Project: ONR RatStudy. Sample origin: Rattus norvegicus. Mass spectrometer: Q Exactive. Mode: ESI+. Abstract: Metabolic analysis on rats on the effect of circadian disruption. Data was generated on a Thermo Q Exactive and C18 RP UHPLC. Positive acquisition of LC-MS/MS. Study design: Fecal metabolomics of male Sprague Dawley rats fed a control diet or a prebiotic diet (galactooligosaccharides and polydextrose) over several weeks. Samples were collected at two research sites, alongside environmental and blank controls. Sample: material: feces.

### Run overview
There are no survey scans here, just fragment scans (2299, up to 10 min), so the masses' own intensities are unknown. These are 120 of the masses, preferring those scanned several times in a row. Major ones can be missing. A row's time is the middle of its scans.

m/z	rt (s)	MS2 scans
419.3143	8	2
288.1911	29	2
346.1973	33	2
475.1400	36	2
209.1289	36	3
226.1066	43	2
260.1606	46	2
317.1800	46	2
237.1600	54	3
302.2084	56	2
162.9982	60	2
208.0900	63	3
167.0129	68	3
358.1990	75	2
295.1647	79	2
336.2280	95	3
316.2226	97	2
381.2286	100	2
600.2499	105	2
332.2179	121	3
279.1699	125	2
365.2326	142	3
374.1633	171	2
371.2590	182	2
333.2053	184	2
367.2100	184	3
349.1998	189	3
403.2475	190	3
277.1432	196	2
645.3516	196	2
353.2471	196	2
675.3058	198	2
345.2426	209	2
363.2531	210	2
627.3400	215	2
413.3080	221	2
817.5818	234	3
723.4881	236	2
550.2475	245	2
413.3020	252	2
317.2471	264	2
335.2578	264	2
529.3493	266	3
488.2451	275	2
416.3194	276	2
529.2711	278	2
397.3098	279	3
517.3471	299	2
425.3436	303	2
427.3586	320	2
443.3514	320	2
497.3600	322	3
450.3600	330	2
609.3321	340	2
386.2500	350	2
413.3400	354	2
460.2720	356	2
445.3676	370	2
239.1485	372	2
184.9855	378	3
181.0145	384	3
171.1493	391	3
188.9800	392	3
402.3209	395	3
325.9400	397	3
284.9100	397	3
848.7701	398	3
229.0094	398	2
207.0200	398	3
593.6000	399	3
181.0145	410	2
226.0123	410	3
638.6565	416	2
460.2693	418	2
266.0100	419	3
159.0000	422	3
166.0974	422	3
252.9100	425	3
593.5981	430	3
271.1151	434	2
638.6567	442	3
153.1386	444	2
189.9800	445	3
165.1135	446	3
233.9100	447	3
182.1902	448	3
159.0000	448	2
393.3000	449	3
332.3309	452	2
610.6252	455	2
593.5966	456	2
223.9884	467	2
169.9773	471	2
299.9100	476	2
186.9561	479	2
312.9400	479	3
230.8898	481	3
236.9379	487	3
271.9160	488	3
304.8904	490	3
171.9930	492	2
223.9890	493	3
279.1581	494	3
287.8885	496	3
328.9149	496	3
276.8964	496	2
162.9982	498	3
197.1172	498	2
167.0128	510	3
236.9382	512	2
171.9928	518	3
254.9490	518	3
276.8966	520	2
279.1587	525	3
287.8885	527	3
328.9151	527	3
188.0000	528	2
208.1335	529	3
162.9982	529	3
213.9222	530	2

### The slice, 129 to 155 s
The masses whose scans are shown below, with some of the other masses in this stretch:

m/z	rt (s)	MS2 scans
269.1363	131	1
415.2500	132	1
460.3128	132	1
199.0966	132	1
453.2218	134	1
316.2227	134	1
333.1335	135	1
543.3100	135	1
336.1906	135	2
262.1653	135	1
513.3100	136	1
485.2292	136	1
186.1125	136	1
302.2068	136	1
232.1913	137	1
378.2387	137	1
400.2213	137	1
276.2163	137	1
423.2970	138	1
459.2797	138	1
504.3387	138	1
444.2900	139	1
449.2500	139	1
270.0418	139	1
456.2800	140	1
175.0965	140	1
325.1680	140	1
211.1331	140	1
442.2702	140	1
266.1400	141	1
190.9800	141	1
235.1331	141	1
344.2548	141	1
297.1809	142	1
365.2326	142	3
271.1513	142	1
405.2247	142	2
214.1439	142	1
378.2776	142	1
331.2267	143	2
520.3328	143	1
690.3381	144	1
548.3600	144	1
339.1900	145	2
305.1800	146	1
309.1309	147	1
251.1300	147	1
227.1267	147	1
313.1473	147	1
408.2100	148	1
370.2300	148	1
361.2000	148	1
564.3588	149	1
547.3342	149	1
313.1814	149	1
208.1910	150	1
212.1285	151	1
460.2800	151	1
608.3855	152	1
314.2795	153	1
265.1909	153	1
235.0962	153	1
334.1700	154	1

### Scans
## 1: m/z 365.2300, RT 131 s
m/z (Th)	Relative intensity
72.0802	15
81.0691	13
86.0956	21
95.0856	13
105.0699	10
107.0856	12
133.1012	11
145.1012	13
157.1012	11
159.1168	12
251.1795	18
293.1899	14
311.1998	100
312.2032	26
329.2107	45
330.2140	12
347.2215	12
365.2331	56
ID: Losses from the precursor: 3 H2O to 311.1998. By mass alone: 159.1168 C12H15+, 157.1012 C12H13+, 145.1012 C11H13+, 133.1012 C10H13+, 107.0856 C8H11+, 105.0699 C8H9+, 95.0856 C7H11+, 86.0956 C5H12N+, 81.0691 C6H9+, 72.0802 C4H10N+. Formula: undetermined. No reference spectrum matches.

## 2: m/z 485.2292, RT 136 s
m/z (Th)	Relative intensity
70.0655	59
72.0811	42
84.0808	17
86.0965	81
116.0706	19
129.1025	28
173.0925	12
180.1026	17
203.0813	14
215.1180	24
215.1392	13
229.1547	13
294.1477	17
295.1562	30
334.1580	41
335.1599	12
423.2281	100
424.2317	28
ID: Ranked ion formulas (unconfirmed): C26H33N2O7+ 0.55. Top candidate: [M+H]+ of C26H32N2O7. Assuming C26H33N2O7+: assigned ions: 423.2281 C25H31N2O4+, 334.1580 C25H20N+, 294.1477 C19H20NO2+, 229.1547 C11H21N2O3+, 215.1392 C10H19N2O3+, 215.1180 C13H15N2O+, 203.0813 C11H11N2O2+, 180.1026 C10H14NO2+, 173.0925 C7H13N2O3+, 129.1025 C6H13N2O+, 116.0706 C5H10NO2+, 86.0965 C5H12N+, 84.0808 C5H10N+, 72.0811 C4H10N+, 70.0655 C4H8N+. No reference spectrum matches.

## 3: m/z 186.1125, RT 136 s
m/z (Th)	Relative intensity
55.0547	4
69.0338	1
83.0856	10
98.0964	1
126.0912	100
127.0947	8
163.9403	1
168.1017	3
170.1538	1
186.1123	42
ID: Ion formula C9H16NO3+; adduct and structure open. Estimated probability 0.99.
Annotated peaks:
  83.0856: C6H11+
  126.0912: C7H12NO+
  186.1123: C9H16NO3+ (precursor)

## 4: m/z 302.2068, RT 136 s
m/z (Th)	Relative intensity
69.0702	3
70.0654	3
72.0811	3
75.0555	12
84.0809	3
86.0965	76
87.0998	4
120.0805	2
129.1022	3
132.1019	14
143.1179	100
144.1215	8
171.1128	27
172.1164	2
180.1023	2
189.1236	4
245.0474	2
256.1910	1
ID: Ion C14H28N3O4+, likely [M+H]+ of C14H27N3O4; structure open. Estimated probability 0.99.
Annotated peaks:
  75.0555: C2H7N2O+
  86.0965: C5H12N+
  132.1019: C6H14NO2+
  143.1179: C7H15N2O+
  171.1128: C8H15N2O2+
  189.1236: C8H17N2O3+
Possible structures for C14H27N3O4 [M+H]+ (probability):
  Gly-Ile-Ile, CCC(C)C(NC(=O)C(NC(=O)CN)C(C)CC)C(=O)O: 0.17
  Gly-Leu-Ile, CCC(C)C(NC(=O)C(CC(C)C)NC(=O)CN)C(=O)O: 0.05
  Gly-Ile-Leu, CCC(C)C(NC(=O)CN)C(=O)NC(CC(C)C)C(=O)O: 0.04
  other: 0.74

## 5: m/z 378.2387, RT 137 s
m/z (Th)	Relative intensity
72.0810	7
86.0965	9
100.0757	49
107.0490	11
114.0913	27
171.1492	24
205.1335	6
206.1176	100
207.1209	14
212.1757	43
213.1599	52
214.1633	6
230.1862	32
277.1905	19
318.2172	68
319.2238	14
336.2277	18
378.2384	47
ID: The ion is best explained as C20H32N3O4+.
Annotated peaks:
  72.0810: C4H10N+
  86.0965: C5H12N+
  100.0757: C5H10NO+
  107.0490: C7H7O+
  114.0913: C6H12NO+
  171.1492: C9H19N2O+
  205.1335: C12H17N2O+
  206.1176: C12H16NO2+
  212.1757: C11H22N3O+
  213.1599: C11H21N2O2+
  230.1862: C11H24N3O2+
  277.1905: C16H25N2O2+
  318.2172: C18H28N3O2+
  319.2238: C18H29N3O2+•
  336.2277: C18H30N3O3+
  378.2384: C20H32N3O4+ (precursor)

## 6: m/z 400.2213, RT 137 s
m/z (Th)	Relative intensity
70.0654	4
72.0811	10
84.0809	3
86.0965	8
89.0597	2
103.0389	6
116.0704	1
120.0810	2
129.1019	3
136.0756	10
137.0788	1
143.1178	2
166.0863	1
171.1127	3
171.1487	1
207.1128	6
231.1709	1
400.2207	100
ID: By mass alone: 120.0810 C8H10N+, 116.0704 C5H10NO2+, 103.0389 C4H7O3+, 89.0597 C4H9O2+, 86.0965 C5H12N+, 84.0809 C5H10N+, 72.0811 C4H10N+, 70.0654 C4H8N+. Formula: undetermined. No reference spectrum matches.

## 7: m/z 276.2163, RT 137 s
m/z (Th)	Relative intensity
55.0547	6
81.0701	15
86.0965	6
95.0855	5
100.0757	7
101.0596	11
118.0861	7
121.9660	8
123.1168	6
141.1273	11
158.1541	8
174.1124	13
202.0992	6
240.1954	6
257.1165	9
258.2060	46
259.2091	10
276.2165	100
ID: Ion C14H30NO4+, likely [M+H]+ of C14H29NO4; structure open. Estimated probability 0.90.
Annotated peaks:
  55.0547: C4H7+
  81.0701: C6H9+
  86.0965: C5H12N+
  95.0855: C7H11+
  100.0757: C5H10NO+
  101.0596: C5H9O2+
  118.0861: C5H12NO2+
  123.1168: C9H15+
  141.1273: C9H17O+
  158.1541: C9H20NO+
  174.1124: C8H16NO3+
  240.1954: C14H26NO2+
  258.2060: C14H28NO3+
  276.2165: C14H30NO4+ (precursor)

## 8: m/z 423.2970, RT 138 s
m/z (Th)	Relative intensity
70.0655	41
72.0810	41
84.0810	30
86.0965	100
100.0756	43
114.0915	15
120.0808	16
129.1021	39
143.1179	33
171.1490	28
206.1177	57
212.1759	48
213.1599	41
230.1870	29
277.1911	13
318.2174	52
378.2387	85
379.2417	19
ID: Tentative composition C22H39N4O4+. Estimated probability 0.57.
Annotated peaks:
  70.0655: C4H8N+
  72.0810: C4H10N+
  84.0810: C5H10N+
  86.0965: C5H12N+
  100.0756: C5H10NO+
  114.0915: C6H12NO+
  120.0808: C8H10N+
  129.1021: C6H13N2O+
  143.1179: C7H15N2O+
  171.1490: C9H19N2O+
  206.1177: C12H16NO2+
  212.1759: C11H22N3O+
  213.1599: C11H21N2O2+
  230.1870: C11H24N3O2+
  277.1911: C16H25N2O2+
  318.2174: C18H28N3O2+
  378.2387: C20H32N3O4+

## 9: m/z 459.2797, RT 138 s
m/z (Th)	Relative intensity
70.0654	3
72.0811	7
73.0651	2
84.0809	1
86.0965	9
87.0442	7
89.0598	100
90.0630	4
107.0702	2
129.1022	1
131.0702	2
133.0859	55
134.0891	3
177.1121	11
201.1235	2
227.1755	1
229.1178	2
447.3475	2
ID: [M+H]+ of C20H42O11, probably decaethylene glycol, OCCOCCOCCOCCOCCOCCOCCOCCOCCOCCO. Estimated probability 0.90.
Annotated peaks:
  87.0442: C4H7O2+
  89.0598: C4H9O2+ (*CCOCCO)
  133.0859: C6H13O3+ (*CCOCCOCCO)
  177.1121: C8H17O4+ (*CCOCCOCCOCCO)
Possible structures for C20H42O11 [M+H]+ (probability):
  decaethylene glycol, OCCOCCOCCOCCOCCOCCOCCOCCOCCOCCO: 0.90
  other: 0.10

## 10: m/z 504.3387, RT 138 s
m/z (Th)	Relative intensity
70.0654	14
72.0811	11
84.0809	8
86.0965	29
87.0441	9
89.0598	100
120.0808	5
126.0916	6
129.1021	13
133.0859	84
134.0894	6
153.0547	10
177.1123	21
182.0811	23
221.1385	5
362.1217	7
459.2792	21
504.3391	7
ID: Ion formula C22H50NO11+; adduct and structure open. This scan alone may not settle the call. Estimated probability 0.92.
Annotated peaks:
  87.0441: C4H7O2+
  89.0598: C4H9O2+
  133.0859: C6H13O3+
  153.0547: C8H9O3+
  177.1123: C8H17O4+
  182.0811: C9H12NO3+
  221.1385: C10H21O5+
  459.2792: C20H43O11+
  504.3391: C22H50NO11+ (precursor)

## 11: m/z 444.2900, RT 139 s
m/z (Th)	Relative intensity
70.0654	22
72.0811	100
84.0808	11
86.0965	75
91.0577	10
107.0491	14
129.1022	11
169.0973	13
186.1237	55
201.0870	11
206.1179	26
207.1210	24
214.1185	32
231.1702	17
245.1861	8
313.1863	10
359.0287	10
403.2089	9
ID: By mass alone: 86.0965 C5H12N+, 84.0808 C5H10N+, 72.0811 C4H10N+, 70.0654 C4H8N+. Formula: undetermined. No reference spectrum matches.

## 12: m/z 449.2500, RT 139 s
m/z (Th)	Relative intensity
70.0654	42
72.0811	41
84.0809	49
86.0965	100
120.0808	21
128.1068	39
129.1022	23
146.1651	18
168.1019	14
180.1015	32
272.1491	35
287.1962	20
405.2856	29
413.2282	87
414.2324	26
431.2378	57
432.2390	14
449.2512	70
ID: Losses from the precursor: H2O to 431.2378, 2 H2O to 413.2282, C6H10O5 to 287.1962. Ranked ion formulas (unconfirmed): C20H37N2O9+ 0.71; C21H33N6O5+ 0.29. Top candidate: [M+H]+ of C20H36N2O9. Assuming C20H37N2O9+: fragments: 431.2378 C20H35N2O8+, 413.2282 C20H33N2O7+, 287.1962 C14H27N2O4+, 272.1491 C13H22NO5+, 180.1015 C10H14NO2+, 168.1019 C9H14NO2+, 129.1022 C6H13N2O+, 128.1068 C7H14NO+, 120.0808 C8H10N+, 86.0965 C5H12N+, 84.0809 C5H10N+, 72.0811 C4H10N+, 70.0654 C4H8N+. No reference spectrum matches.

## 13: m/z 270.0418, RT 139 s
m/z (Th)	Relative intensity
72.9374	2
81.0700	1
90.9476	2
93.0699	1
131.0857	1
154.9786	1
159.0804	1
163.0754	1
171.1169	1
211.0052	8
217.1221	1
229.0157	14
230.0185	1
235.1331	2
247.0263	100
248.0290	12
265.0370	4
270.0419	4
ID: Likely metal adduct ion. Estimated probability 0.51.

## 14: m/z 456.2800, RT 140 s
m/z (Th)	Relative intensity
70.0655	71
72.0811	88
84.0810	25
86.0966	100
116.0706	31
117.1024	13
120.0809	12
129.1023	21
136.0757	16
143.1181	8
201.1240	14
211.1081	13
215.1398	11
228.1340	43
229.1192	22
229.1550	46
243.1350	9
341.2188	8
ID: Ion C21H38N5O6+, likely [M+H]+ of C21H37N5O6; structure open. Estimated probability 0.97.
Annotated peaks:
  70.0655: C4H8N+
  72.0811: C4H10N+
  84.0810: C5H10N+
  86.0966: C5H12N+
  116.0706: C5H10NO2+
  117.1024: C5H13N2O+
  120.0809: C8H10N+
  129.1023: C6H13N2O+
  136.0757: C8H10NO+
  143.1181: C7H15N2O+
  201.1240: C9H17N2O3+
  211.1081: C10H15N2O3+
  215.1398: C10H19N2O3+
  228.1340: C10H18N3O3+
  229.1192: C10H17N2O4+
  229.1550: C11H21N2O3+
  243.1350: C11H19N2O4+
  341.2188: C16H29N4O4+

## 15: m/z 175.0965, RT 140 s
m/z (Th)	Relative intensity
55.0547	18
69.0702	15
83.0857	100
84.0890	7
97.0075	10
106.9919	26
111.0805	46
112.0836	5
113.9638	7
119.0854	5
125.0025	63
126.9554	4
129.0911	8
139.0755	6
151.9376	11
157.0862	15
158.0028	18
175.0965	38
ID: Ion C8H15O4+, likely [M+H]+ of C8H14O4; structure open. Estimated probability 0.92.
Annotated peaks:
  55.0547: C4H7+
  69.0702: C5H9+
  83.0857: C6H11+
  111.0805: C7H11O+
  129.0911: C7H13O2+
  139.0755: C8H11O2+
  157.0862: C8H13O3+
  175.0965: C8H15O4+ (precursor)

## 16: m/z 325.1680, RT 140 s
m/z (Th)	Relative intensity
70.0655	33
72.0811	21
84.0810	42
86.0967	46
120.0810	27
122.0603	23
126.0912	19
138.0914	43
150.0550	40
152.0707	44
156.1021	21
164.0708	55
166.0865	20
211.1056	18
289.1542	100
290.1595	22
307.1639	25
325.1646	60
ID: By mass alone: 156.1021 C8H14NO2+, 122.0603 C7H8NO+, 120.0810 C8H10N+, 86.0967 C5H12N+, 84.0810 C5H10N+, 72.0811 C4H10N+, 70.0655 C4H8N+. Formula: undetermined. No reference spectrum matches.

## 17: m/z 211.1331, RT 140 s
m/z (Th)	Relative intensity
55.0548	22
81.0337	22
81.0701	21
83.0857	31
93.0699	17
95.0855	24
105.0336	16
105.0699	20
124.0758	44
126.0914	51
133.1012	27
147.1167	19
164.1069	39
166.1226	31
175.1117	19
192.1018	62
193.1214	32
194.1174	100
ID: Ion C12H19O3+, likely [M+H]+ of C12H18O3; structure open. Estimated probability 0.77.
Annotated peaks:
  55.0548: C4H7+
  81.0337: C5H5O+
  81.0701: C6H9+
  83.0857: C6H11+
  93.0699: C7H9+
  95.0855: C7H11+
  105.0336: C7H5O+
  105.0699: C8H9+
  133.1012: C10H13+
  147.1167: C11H15+
  175.1117: C12H15O+
  193.1214: C12H17O2+
Possible structures for C12H18O3 [M+H]+ (probability):
  Jasmonic acid, CCC=CCC1C(=O)CCC1CC(=O)O: 0.33
  Botryosphaerinone, CCC=CCC1CC(=O)CC1CC(=O)O: 0.05
  other: 0.62

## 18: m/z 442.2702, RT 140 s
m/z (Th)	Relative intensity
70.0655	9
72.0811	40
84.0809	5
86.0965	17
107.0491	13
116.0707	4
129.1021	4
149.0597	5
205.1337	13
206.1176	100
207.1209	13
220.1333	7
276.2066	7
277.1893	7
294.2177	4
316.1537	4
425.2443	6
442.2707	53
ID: Ion C25H36N3O4+, likely [M+H]+ of C25H35N3O4; structure open. Estimated probability 0.95. Class: Phenols.
Annotated peaks:
  70.0655: C4H8N+
  72.0811: C4H10N+
  84.0809: C5H10N+
  86.0965: C5H12N+
  107.0491: C7H7O+
  116.0707: C5H10NO2+
  129.1021: C6H13N2O+
  149.0597: C9H9O2+
  205.1337: C12H17N2O+
  206.1176: C12H16NO2+
  220.1333: C13H18NO2+
  276.2066: C16H26N3O+
  294.2177: C16H28N3O2+
  316.1537: C18H22NO4+
  425.2443: C25H33N2O4+
  442.2707: C25H36N3O4+ (precursor)
Possible structures for C25H35N3O4 [M+H]+ (probability):
  NCCCCN(CCCNC(=O)CCc1ccc(O)cc1)C(=O)CCc1ccc(O)cc1 (in silico): 0.17
  O=C(CCc1ccc(O)cc1)NCCCCNCCCNC(=O)CCc1ccc(O)cc1 (in silico): 0.03
  other: 0.80

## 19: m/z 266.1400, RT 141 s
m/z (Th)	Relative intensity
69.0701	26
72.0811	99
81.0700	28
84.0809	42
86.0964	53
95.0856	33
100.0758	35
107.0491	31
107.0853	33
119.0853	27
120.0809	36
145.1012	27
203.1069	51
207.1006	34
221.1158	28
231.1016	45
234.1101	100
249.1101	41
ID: By mass alone: 145.1012 C11H13+, 120.0809 C8H10N+, 119.0853 C9H11+, 107.0853 C8H11+, 95.0856 C7H11+, 86.0964 C5H12N+, 84.0809 C5H10N+, 81.0700 C6H9+, 72.0811 C4H10N+, 69.0701 C5H9+. Formula: undetermined. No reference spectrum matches.

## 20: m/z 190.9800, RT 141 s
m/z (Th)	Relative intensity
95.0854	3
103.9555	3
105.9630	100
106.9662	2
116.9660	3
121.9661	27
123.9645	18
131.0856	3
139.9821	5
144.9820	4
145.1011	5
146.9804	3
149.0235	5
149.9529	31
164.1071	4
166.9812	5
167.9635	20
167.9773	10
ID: Likely inorganic or metal-containing ion. Estimated probability 0.80.

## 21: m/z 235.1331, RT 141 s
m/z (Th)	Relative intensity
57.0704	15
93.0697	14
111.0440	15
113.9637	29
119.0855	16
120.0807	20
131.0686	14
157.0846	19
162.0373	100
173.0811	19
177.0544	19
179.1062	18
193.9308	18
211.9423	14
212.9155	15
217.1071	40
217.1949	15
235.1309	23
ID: By mass alone: 119.0855 C9H11+, 93.0697 C7H9+, 57.0704 C4H9+. Formula: undetermined. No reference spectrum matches.

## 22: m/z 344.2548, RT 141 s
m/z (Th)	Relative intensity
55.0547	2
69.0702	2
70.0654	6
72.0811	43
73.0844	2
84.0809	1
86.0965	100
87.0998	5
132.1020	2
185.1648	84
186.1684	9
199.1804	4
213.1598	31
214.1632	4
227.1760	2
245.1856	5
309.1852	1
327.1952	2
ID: Ion C17H34N3O4+, likely [M+H]+ of C17H33N3O4; structure open. Estimated probability 0.99.
Annotated peaks:
  70.0654: C4H8N+
  72.0811: C4H10N+
  86.0965: C5H12N+
  185.1648: C10H21N2O+
  213.1598: C11H21N2O2+
  245.1856: C12H25N2O3+
Possible structures for C17H33N3O4 [M+H]+ (probability):
  Val-Ile-Ile, CCC(C)C(NC(=O)C(NC(=O)C(N)C(C)C)C(C)CC)C(=O)O: 0.06
  Val-Ile-Leu, CCC(C)C(NC(=O)C(N)C(C)C)C(=O)NC(CC(C)C)C(=O)O: 0.04
  Val-Leu-Ile, CCC(C)C(NC(=O)C(CC(C)C)NC(=O)C(N)C(C)C)C(=O)O: 0.03
  other: 0.87

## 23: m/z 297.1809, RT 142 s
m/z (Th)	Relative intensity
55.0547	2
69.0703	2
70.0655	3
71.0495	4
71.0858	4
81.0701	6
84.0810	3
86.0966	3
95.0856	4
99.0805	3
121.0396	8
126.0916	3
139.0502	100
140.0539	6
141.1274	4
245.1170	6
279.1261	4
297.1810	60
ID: Tentative composition C15H25N2O4+. The call may need more than this one scan. Estimated probability 0.71.
Annotated peaks:
  71.0495: C4H7O+
  71.0858: C5H11+
  81.0701: C6H9+
  121.0396: C6H5N2O+
  139.0502: C6H7N2O2+
  297.1810: C15H25N2O4+ (precursor)

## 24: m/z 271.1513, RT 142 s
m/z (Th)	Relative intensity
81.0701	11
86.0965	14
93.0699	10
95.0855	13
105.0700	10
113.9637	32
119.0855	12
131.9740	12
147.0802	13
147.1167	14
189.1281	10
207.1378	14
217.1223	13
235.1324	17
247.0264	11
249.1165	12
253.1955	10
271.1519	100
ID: By mass alone: 147.1167 C11H15+, 119.0855 C9H11+, 105.0700 C8H9+, 95.0855 C7H11+, 93.0699 C7H9+, 86.0965 C5H12N+, 81.0701 C6H9+. Formula: undetermined. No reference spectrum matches.

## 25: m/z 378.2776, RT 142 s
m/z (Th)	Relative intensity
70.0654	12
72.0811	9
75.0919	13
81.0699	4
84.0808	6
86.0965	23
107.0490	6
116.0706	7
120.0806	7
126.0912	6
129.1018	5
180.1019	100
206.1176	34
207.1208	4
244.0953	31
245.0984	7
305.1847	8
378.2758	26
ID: Tentative composition C21H36N3O3+. This scan alone may not settle the call. Estimated probability 0.66.
Annotated peaks:
  70.0654: C4H8N+
  72.0811: C4H10N+
  75.0919: C3H11N2+
  81.0699: C6H9+
  84.0808: C5H10N+
  86.0965: C5H12N+
  107.0490: C7H7O+
  116.0706: C5H10NO2+
  120.0806: C8H10N+
  126.0912: C7H12NO+
  129.1018: C6H13N2O+
  180.1019: C10H14NO2+
  206.1176: C12H16NO2+
  305.1847: C17H25N2O3+
  378.2758: C21H36N3O3+ (precursor)

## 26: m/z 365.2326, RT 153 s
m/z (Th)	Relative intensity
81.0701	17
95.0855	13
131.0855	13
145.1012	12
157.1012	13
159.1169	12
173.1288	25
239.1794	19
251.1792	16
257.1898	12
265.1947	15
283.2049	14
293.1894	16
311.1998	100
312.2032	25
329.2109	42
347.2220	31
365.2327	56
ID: Ion C21H33O5+, likely [M+H]+ of C21H32O5; structure open. Estimated probability 0.85.
Annotated peaks:
  81.0701: C6H9+
  95.0855: C7H11+
  131.0855: C10H11+
  145.1012: C11H13+
  157.1012: C12H13+
  159.1169: C12H15+
  239.1794: C18H23+
  251.1792: C19H23+
  257.1898: C18H25O+
  265.1947: C20H25+
  283.2049: C20H27O+
  293.1894: C21H25O+
  311.1998: C21H27O2+
  329.2109: C21H29O3+
  347.2220: C21H31O4+
  365.2327: C21H33O5+ (precursor)
Possible structures for C21H32O5 [M+H]+ (probability):
  3a,11b,21-Trihydroxy-20-oxo-5b-pregnan-18-al, CC12CCC(O)CC1CCC1C2C(O)CC2(C=O)C(C(=O)CO)CCC12: 0.27
  Tetrahydrocortisone, CC12CCC(O)CC1CCC1C2C(=O)CC2(C)C1CCC2(O)C(=O)CO: 0.16
  Tetrahydroaldosterone, CC12CCC(O)CC1CCC1C2C2CC3(C(O)O2)C(C(=O)CO)CCC13: 0.05
  other: 0.52

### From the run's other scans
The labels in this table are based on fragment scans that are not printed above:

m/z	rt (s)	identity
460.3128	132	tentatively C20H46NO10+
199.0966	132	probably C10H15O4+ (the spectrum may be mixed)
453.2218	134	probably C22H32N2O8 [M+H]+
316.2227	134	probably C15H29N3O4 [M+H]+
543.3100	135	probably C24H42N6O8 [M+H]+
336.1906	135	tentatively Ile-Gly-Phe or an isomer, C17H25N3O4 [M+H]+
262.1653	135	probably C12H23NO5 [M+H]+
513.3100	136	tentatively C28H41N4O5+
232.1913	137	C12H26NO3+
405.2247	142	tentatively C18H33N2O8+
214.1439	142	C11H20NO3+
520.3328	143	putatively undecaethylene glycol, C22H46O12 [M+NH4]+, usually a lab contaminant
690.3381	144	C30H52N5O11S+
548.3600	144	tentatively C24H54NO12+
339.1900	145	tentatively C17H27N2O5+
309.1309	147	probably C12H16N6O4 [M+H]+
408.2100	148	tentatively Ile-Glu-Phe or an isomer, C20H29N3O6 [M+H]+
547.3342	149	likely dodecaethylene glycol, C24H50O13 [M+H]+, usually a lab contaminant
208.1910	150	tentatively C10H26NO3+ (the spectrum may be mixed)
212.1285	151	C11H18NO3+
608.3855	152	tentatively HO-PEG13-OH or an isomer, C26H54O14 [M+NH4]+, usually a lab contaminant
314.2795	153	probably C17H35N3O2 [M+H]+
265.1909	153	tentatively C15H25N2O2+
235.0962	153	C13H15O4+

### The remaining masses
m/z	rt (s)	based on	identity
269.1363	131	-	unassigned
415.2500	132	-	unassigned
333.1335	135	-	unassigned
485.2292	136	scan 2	unassigned
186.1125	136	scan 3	C9H16NO3+
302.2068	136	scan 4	probably C14H27N3O4 [M+H]+
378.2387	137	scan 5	C20H32N3O4+
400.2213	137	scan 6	unassigned
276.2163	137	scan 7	probably C14H29NO4 [M+H]+
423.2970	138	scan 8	tentatively C22H39N4O4+
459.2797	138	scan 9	likely decaethylene glycol, C20H42O11 [M+H]+, usually a lab contaminant
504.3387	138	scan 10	probably C22H50NO11+
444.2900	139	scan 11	unassigned
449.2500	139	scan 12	unassigned
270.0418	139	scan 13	probably a metal adduct ion
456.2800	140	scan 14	probably C21H37N5O6 [M+H]+
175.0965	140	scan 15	probably C8H14O4 [M+H]+
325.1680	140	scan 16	unassigned
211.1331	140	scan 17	probably C12H18O3 [M+H]+
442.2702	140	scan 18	probably C25H35N3O4 [M+H]+
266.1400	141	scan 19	unassigned
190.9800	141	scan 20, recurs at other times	probably an inorganic or metal-containing ion (perhaps background, or a peak's tail)
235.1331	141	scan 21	unassigned
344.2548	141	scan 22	probably C17H33N3O4 [M+H]+
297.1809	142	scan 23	tentatively C15H25N2O4+
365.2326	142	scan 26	probably C21H32O5 [M+H]+
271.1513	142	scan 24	unassigned
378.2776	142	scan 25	tentatively C21H36N3O3+
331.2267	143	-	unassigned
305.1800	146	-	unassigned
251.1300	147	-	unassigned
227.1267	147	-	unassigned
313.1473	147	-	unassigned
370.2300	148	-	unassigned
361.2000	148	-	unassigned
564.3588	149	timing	probably [M+NH4]+ of the molecule that gives 547.3342 (likely dodecaethylene glycol), usually a lab contaminant
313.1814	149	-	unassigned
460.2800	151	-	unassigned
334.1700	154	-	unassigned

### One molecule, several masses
- At 149 s, 2 masses probably come from one molecule, likely dodecaethylene glycol (C24H50O13), usually a lab contaminant: 547.3342 [M+H]+ and 564.3588 [M+NH4]+.